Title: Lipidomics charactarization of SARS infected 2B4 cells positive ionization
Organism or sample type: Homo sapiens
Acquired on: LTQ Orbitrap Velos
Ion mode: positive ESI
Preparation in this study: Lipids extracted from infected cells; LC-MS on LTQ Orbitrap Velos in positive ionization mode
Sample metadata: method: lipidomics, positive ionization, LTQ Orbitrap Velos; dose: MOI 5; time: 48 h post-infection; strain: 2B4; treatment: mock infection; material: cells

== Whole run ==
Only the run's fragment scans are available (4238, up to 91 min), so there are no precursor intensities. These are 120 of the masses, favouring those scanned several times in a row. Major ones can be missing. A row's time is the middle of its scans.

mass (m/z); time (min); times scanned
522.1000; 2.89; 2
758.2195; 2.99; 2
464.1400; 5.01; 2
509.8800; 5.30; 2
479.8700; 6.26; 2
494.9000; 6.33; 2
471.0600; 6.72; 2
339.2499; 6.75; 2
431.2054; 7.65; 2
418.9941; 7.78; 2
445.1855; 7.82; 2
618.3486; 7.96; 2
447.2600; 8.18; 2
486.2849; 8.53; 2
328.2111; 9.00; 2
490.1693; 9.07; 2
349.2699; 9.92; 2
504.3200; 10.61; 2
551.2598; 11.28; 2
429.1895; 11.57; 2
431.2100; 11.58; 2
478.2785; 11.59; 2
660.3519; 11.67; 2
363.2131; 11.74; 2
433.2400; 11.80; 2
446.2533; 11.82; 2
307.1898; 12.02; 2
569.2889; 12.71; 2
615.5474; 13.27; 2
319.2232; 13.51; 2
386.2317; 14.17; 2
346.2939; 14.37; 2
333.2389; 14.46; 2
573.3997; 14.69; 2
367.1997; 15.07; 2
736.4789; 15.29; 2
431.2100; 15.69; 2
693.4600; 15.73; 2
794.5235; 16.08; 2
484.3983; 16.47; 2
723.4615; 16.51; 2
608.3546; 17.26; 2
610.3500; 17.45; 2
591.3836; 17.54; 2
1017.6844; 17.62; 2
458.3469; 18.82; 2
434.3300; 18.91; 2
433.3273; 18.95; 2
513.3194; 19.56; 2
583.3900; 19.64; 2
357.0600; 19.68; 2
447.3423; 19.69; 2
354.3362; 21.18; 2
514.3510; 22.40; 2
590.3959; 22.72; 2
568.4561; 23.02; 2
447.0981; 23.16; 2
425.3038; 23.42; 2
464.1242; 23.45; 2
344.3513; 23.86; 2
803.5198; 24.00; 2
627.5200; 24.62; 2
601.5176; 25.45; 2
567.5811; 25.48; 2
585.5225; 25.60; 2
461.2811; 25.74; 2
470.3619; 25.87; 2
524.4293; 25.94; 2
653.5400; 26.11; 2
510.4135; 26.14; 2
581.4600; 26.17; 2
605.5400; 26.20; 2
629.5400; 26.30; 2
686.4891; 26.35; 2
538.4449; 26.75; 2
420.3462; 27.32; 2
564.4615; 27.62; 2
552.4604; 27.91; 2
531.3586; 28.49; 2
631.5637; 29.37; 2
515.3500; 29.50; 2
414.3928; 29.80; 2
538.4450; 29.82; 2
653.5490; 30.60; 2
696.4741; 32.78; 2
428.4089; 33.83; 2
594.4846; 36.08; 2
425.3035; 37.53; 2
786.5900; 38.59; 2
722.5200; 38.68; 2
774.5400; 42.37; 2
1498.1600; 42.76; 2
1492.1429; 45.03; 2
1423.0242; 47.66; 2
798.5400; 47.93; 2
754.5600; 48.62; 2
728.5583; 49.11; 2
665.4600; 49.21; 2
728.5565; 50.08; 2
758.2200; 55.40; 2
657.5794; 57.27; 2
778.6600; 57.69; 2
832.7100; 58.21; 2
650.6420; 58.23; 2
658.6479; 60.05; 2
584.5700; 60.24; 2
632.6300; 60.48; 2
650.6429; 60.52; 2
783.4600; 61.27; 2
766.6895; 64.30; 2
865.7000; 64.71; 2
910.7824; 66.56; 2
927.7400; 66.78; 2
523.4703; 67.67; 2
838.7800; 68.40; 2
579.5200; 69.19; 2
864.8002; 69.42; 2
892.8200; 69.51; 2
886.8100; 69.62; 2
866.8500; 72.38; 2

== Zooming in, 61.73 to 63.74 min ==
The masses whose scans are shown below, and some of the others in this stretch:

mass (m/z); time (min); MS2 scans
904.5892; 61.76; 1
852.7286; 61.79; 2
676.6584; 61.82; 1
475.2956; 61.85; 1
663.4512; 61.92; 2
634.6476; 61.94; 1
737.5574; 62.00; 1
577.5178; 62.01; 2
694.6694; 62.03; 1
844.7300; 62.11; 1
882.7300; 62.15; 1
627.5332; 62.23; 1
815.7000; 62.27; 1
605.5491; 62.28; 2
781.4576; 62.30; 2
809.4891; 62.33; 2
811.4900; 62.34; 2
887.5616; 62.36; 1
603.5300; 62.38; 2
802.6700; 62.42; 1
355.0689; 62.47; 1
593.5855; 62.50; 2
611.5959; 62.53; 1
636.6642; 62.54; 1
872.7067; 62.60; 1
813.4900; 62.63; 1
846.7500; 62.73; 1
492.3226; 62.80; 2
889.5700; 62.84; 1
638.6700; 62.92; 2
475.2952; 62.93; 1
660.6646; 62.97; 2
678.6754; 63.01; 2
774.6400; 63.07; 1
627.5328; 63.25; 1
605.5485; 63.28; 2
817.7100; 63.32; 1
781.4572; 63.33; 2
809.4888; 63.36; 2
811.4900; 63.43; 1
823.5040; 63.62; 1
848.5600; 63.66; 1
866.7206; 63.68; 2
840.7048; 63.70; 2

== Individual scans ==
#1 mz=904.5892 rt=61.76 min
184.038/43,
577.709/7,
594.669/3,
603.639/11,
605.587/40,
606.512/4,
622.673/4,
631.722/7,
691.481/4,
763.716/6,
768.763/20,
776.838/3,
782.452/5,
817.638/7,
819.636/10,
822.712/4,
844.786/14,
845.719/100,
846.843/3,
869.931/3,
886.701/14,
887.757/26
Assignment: Best ion formula, uncertain: C47H87NO13P+. Some main peaks are unassigned, so the spectrum may be mixed.

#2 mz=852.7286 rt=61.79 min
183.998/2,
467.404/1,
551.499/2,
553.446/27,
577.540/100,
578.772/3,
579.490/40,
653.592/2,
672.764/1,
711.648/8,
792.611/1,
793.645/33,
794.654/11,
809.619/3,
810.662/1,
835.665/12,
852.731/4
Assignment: Best ion formula, uncertain: C51H98NO8+. A better scan would help confirm this.

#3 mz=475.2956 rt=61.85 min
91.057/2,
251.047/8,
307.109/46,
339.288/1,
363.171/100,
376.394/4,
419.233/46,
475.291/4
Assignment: Likely formula C28H43O4P ([M+H]+, ion C28H44O4P+). Likely class: Organic phosphoric acids and derivatives.
Ranked candidates for C28H43O4P [M+H]+: bis(2,4-ditert-butylphenyl) hydrogen phosphate, CC(C)(C)c1ccc(OP(=O)(O)Oc2ccc(C(C)(C)C)cc2C(C)(C)C)c(C(C)(C)C)c1: 0.36 | something else: 0.64

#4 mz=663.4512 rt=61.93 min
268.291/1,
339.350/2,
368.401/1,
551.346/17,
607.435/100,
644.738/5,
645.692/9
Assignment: Ion formula C42H64O4P+; adduct and structure open. A better scan would help confirm this. Some main peaks are unassigned, so the spectrum may be mixed.

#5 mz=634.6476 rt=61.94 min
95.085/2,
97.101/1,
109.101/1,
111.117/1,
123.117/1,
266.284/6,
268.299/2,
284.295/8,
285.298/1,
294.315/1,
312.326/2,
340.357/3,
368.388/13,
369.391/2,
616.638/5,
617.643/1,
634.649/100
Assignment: Fragment formulas: 368.388 C24H50NO+, 284.295 C18H38NO+, 266.284 C18H36N+. Ion formula C42H84NO2+; adduct and structure open.

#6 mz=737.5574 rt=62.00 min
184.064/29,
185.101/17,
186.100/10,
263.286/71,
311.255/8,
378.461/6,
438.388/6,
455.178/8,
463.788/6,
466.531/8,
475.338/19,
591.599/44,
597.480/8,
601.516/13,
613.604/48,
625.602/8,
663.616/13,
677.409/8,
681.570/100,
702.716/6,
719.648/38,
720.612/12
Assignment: Best ion formula, uncertain: C42H78N2O6P+. A better scan would help confirm this.

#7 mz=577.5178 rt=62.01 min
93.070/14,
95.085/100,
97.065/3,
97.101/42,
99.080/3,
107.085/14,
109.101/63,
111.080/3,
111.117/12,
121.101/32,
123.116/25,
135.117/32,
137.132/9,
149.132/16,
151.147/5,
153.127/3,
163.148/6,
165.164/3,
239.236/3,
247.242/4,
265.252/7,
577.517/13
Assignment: Assigned ions: 121.101 C9H13+, 109.101 C8H13+, 97.101 C7H13+, 95.085 C7H11+. Ion formula C37H69O4+; adduct and structure open. Likely class: Glycerolipids.

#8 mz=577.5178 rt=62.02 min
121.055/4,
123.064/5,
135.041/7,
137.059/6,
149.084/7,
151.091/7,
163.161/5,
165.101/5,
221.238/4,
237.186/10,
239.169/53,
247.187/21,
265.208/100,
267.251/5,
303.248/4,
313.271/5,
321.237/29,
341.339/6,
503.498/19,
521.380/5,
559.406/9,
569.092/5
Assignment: Best ion formula, uncertain: C37H69O4+. A better scan would help confirm this. Some main peaks are unassigned, so the spectrum may be mixed.

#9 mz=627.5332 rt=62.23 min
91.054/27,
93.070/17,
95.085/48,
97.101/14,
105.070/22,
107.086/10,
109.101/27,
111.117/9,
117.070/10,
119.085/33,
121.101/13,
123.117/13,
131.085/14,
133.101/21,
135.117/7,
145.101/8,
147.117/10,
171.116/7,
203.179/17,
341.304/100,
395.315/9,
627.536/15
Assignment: Likely formula C41H72O5 ([M+H-H2O]+, ion C41H71O4+). Likely class: Glycerolipids.

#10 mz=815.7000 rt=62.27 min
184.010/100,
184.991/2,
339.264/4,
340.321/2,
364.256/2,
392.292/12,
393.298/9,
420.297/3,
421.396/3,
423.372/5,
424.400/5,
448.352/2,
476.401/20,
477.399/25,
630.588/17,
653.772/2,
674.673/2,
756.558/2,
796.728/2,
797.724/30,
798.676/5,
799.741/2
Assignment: Best ion formula, uncertain: C47H96N2O6P+. A better scan would help confirm this. Some main peaks are unassigned, so the spectrum may be mixed.

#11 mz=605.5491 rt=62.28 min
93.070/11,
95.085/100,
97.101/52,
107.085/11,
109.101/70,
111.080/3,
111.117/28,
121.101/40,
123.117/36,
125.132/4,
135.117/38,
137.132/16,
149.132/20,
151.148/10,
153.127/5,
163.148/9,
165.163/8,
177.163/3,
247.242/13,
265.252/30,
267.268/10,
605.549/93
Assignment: Ion formula C39H73O4+; adduct and structure open.

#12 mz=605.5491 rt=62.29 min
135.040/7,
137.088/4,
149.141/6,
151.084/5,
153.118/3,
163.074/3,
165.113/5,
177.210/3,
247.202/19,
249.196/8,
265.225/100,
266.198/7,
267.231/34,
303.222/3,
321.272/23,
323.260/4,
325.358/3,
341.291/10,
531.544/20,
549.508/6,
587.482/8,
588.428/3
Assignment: Ion formula C39H73O4+; adduct and structure open. A better scan would help confirm this.

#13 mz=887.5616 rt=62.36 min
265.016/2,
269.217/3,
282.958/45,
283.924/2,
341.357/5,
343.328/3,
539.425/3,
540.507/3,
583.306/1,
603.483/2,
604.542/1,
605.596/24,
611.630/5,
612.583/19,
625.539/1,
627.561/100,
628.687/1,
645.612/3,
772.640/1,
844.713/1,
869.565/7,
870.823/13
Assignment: Likely formula C45H85O13P ([M+Na]+, ion C45H85NaO13P+). A better scan would help confirm this.

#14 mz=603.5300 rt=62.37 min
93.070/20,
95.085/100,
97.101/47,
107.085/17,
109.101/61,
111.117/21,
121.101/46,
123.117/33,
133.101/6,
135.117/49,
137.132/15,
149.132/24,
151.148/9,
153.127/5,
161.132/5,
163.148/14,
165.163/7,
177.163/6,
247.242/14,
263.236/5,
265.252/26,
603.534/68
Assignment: Likely formula C39H72O5 ([M+H-H2O]+, ion C39H71O4+).

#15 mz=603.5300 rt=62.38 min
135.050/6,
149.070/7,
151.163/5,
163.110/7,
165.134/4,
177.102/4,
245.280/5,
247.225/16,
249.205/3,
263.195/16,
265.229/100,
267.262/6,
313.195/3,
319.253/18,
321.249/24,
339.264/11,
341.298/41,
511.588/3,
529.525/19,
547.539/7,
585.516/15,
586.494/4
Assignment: Ion formula C39H71O4+; adduct and structure open. A better scan would help confirm this. Some main peaks are unassigned, so the spectrum may be mixed.

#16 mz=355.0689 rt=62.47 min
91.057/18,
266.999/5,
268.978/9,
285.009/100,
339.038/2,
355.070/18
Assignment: Reads as siloxane background ion.

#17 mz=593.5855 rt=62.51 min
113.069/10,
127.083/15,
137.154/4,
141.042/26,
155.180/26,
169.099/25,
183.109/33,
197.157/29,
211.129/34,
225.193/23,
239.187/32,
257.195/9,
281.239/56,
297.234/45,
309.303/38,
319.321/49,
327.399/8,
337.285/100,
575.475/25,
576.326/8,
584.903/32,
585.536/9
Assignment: Best ion formula, uncertain: C39H77O3+. This ion alone may not settle the call. Some main peaks are unassigned, so the spectrum may be mixed.

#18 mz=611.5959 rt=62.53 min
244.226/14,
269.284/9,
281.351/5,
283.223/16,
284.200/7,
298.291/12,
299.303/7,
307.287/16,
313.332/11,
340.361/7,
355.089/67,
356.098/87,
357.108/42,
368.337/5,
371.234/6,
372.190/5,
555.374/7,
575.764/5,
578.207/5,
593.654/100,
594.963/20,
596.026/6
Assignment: Best ion formula, uncertain: C39H79O4+. A better scan would help confirm this. Some main peaks are unassigned, so the spectrum may be mixed.

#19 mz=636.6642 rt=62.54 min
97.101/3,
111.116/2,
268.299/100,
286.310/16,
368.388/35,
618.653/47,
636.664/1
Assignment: Mass differences fit H2O to 618.653. [M+H]+ of C42H85NO2; a weak lead is N-[(2S,3R)-3-hydroxyoctadecan-2-yl]tetracosanamide, CCCCCCCCCCCCCCCCCCCCCCCC(=O)NC(C)C(O)CCCCCCCCCCCCCCC or something close to it.

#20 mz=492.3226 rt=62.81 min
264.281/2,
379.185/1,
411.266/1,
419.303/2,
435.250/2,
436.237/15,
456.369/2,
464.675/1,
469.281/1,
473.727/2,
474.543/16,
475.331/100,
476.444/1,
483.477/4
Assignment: Best ion formula, uncertain: C28H47NO4P+. This ion alone may not settle the call. Some main peaks are unassigned, so the spectrum may be mixed.

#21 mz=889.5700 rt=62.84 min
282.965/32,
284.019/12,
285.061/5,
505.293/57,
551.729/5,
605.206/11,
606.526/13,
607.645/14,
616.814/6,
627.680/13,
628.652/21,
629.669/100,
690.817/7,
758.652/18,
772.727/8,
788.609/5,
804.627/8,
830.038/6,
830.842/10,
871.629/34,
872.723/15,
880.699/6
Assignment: Best ion formula, uncertain: C45H85NaO13P+. What was isolated is the M+2 isotope of that ion.

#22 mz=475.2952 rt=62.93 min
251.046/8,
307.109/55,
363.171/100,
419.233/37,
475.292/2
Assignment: Peaks explained: 419.233 C24H36O4P+, 363.171 C20H28O4P+, 307.109 C16H20O4P+, 251.046 C12H12O4P+. Likely formula C28H43O4P ([M+H]+, ion C28H44O4P+).
Ranked candidates for C28H43O4P [M+H]+: bis(2,4-ditert-butylphenyl) hydrogen phosphate, CC(C)(C)c1ccc(OP(=O)(O)Oc2ccc(C(C)(C)C)cc2C(C)(C)C)c(C(C)(C)C)c1: 0.36 | something else: 0.64

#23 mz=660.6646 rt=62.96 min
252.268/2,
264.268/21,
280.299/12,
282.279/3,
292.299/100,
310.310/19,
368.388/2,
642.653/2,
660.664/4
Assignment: Ion formula C44H86NO2+; adduct and structure open.

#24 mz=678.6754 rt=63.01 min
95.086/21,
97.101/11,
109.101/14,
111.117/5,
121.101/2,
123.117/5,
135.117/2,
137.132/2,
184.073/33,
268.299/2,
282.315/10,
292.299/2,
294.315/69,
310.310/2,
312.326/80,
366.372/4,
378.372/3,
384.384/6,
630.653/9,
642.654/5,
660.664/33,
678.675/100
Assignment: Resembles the [M+H]+ spectrum of Cer 42:1;O2 (m/z 650.6446); the precursor differs by +C2H4. That gives C44H87NO3 ([M+H]+). Treat the relationship as a lead only.

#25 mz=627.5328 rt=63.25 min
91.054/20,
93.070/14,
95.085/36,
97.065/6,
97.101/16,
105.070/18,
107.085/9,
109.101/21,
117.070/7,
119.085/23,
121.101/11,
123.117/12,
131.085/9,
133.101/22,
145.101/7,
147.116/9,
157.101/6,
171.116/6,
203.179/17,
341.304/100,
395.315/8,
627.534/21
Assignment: Assigned product ions: 341.304 C21H41O3+, 119.085 C9H11+, 95.085 C7H11+. Likely formula C41H72O5 ([M+H-H2O]+, ion C41H71O4+). Likely class: Glycerolipids.

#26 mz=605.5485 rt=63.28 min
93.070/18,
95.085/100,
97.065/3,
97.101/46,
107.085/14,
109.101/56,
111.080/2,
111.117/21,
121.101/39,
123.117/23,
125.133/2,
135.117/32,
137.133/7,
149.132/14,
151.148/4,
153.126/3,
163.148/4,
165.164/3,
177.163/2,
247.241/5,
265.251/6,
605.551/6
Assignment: Fragments: 109.101 C8H13+, 95.085 C7H11+. Likely formula C39H74O5 ([M+H-H2O]+, ion C39H73O4+).

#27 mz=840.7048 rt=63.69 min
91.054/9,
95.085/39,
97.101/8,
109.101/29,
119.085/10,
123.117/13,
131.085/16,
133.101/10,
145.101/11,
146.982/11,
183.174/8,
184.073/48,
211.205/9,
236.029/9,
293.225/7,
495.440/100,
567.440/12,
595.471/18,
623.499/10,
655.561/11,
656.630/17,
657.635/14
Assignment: Peaks explained: 657.635 C48H81+, 595.471 C39H63O4+, 495.440 C31H59O4+, 131.085 C10H11+, 109.101 C8H13+, 95.085 C7H11+. [M+NH4]+ of TG 50:6, C53H90O6 (rule-based lipid annotation).

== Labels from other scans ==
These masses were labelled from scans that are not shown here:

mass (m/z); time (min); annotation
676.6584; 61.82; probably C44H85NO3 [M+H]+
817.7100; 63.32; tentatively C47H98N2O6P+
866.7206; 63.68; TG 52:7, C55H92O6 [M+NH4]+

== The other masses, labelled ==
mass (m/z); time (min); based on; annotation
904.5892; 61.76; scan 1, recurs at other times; tentatively C47H87NO13P+ (the spectrum may be mixed) (perhaps background, or a peak's tail)
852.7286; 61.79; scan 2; tentatively C51H98NO8+
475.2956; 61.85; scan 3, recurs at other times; probably C28H43O4P [M+H]+ (perhaps background, or a peak's tail)
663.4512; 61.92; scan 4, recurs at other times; probably C42H64O4P+ (the spectrum may be mixed) (perhaps background, or a peak's tail)
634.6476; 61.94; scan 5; C42H84NO2+
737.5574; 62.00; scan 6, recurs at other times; tentatively C42H78N2O6P+ (perhaps background, or a peak's tail)
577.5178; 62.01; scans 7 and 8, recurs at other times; C37H69O4+ (perhaps background, or a peak's tail)
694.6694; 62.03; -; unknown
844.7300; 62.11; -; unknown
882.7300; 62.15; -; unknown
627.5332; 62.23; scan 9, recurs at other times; probably C41H72O5 [M+H-H2O]+ (perhaps background, or a peak's tail)
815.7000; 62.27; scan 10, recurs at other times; tentatively C47H96N2O6P+ (the spectrum may be mixed) (perhaps background, or a peak's tail)
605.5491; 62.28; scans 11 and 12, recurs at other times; C39H73O4+ (perhaps background, or a peak's tail)
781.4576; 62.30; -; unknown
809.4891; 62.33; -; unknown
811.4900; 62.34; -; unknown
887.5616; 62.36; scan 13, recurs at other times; probably C45H85O13P [M+Na]+ (perhaps background, or a peak's tail)
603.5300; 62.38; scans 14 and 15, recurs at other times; probably C39H72O5 [M+H-H2O]+ (perhaps background, or a peak's tail)
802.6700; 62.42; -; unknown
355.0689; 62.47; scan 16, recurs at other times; probably a siloxane background ion (perhaps background, or a peak's tail)
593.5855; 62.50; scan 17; tentatively C39H77O3+ (the spectrum may be mixed)
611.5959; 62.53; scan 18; tentatively C39H79O4+ (the spectrum may be mixed)
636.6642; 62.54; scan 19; tentatively N-[(2S,3R)-3-hydroxyoctadecan-2-yl]tetracosanamide or an isomer, C42H85NO2 [M+H]+
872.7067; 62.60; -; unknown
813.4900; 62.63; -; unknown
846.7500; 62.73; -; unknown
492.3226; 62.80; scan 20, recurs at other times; tentatively C28H47NO4P+ (the spectrum may be mixed) (perhaps background, or a peak's tail)
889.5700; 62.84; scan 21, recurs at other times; perhaps an isotope peak of C45H85NaO13P+ (perhaps background, or a peak's tail)
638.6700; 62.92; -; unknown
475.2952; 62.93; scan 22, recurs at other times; probably C28H43O4P [M+H]+ (perhaps background, or a peak's tail)
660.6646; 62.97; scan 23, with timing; probably [M+H-H2O]+ of the molecule that gives 678.6754 (C44H87NO3)
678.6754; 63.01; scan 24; probably C44H87NO3 [M+H]+
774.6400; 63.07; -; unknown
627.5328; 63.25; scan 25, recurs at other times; probably C41H72O5 [M+H-H2O]+ (perhaps background, or a peak's tail)
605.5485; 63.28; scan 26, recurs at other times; probably C39H74O5 [M+H-H2O]+ (perhaps background, or a peak's tail)
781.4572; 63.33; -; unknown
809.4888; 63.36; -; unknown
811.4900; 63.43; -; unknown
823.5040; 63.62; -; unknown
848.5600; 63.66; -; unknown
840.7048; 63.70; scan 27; TG 50:6, C53H90O6 [M+NH4]+

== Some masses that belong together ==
- At 63.01 min, 2 masses probably come from one molecule, C44H87NO3: 678.6754 [M+H]+ and 660.6646 [M+H-H2O]+.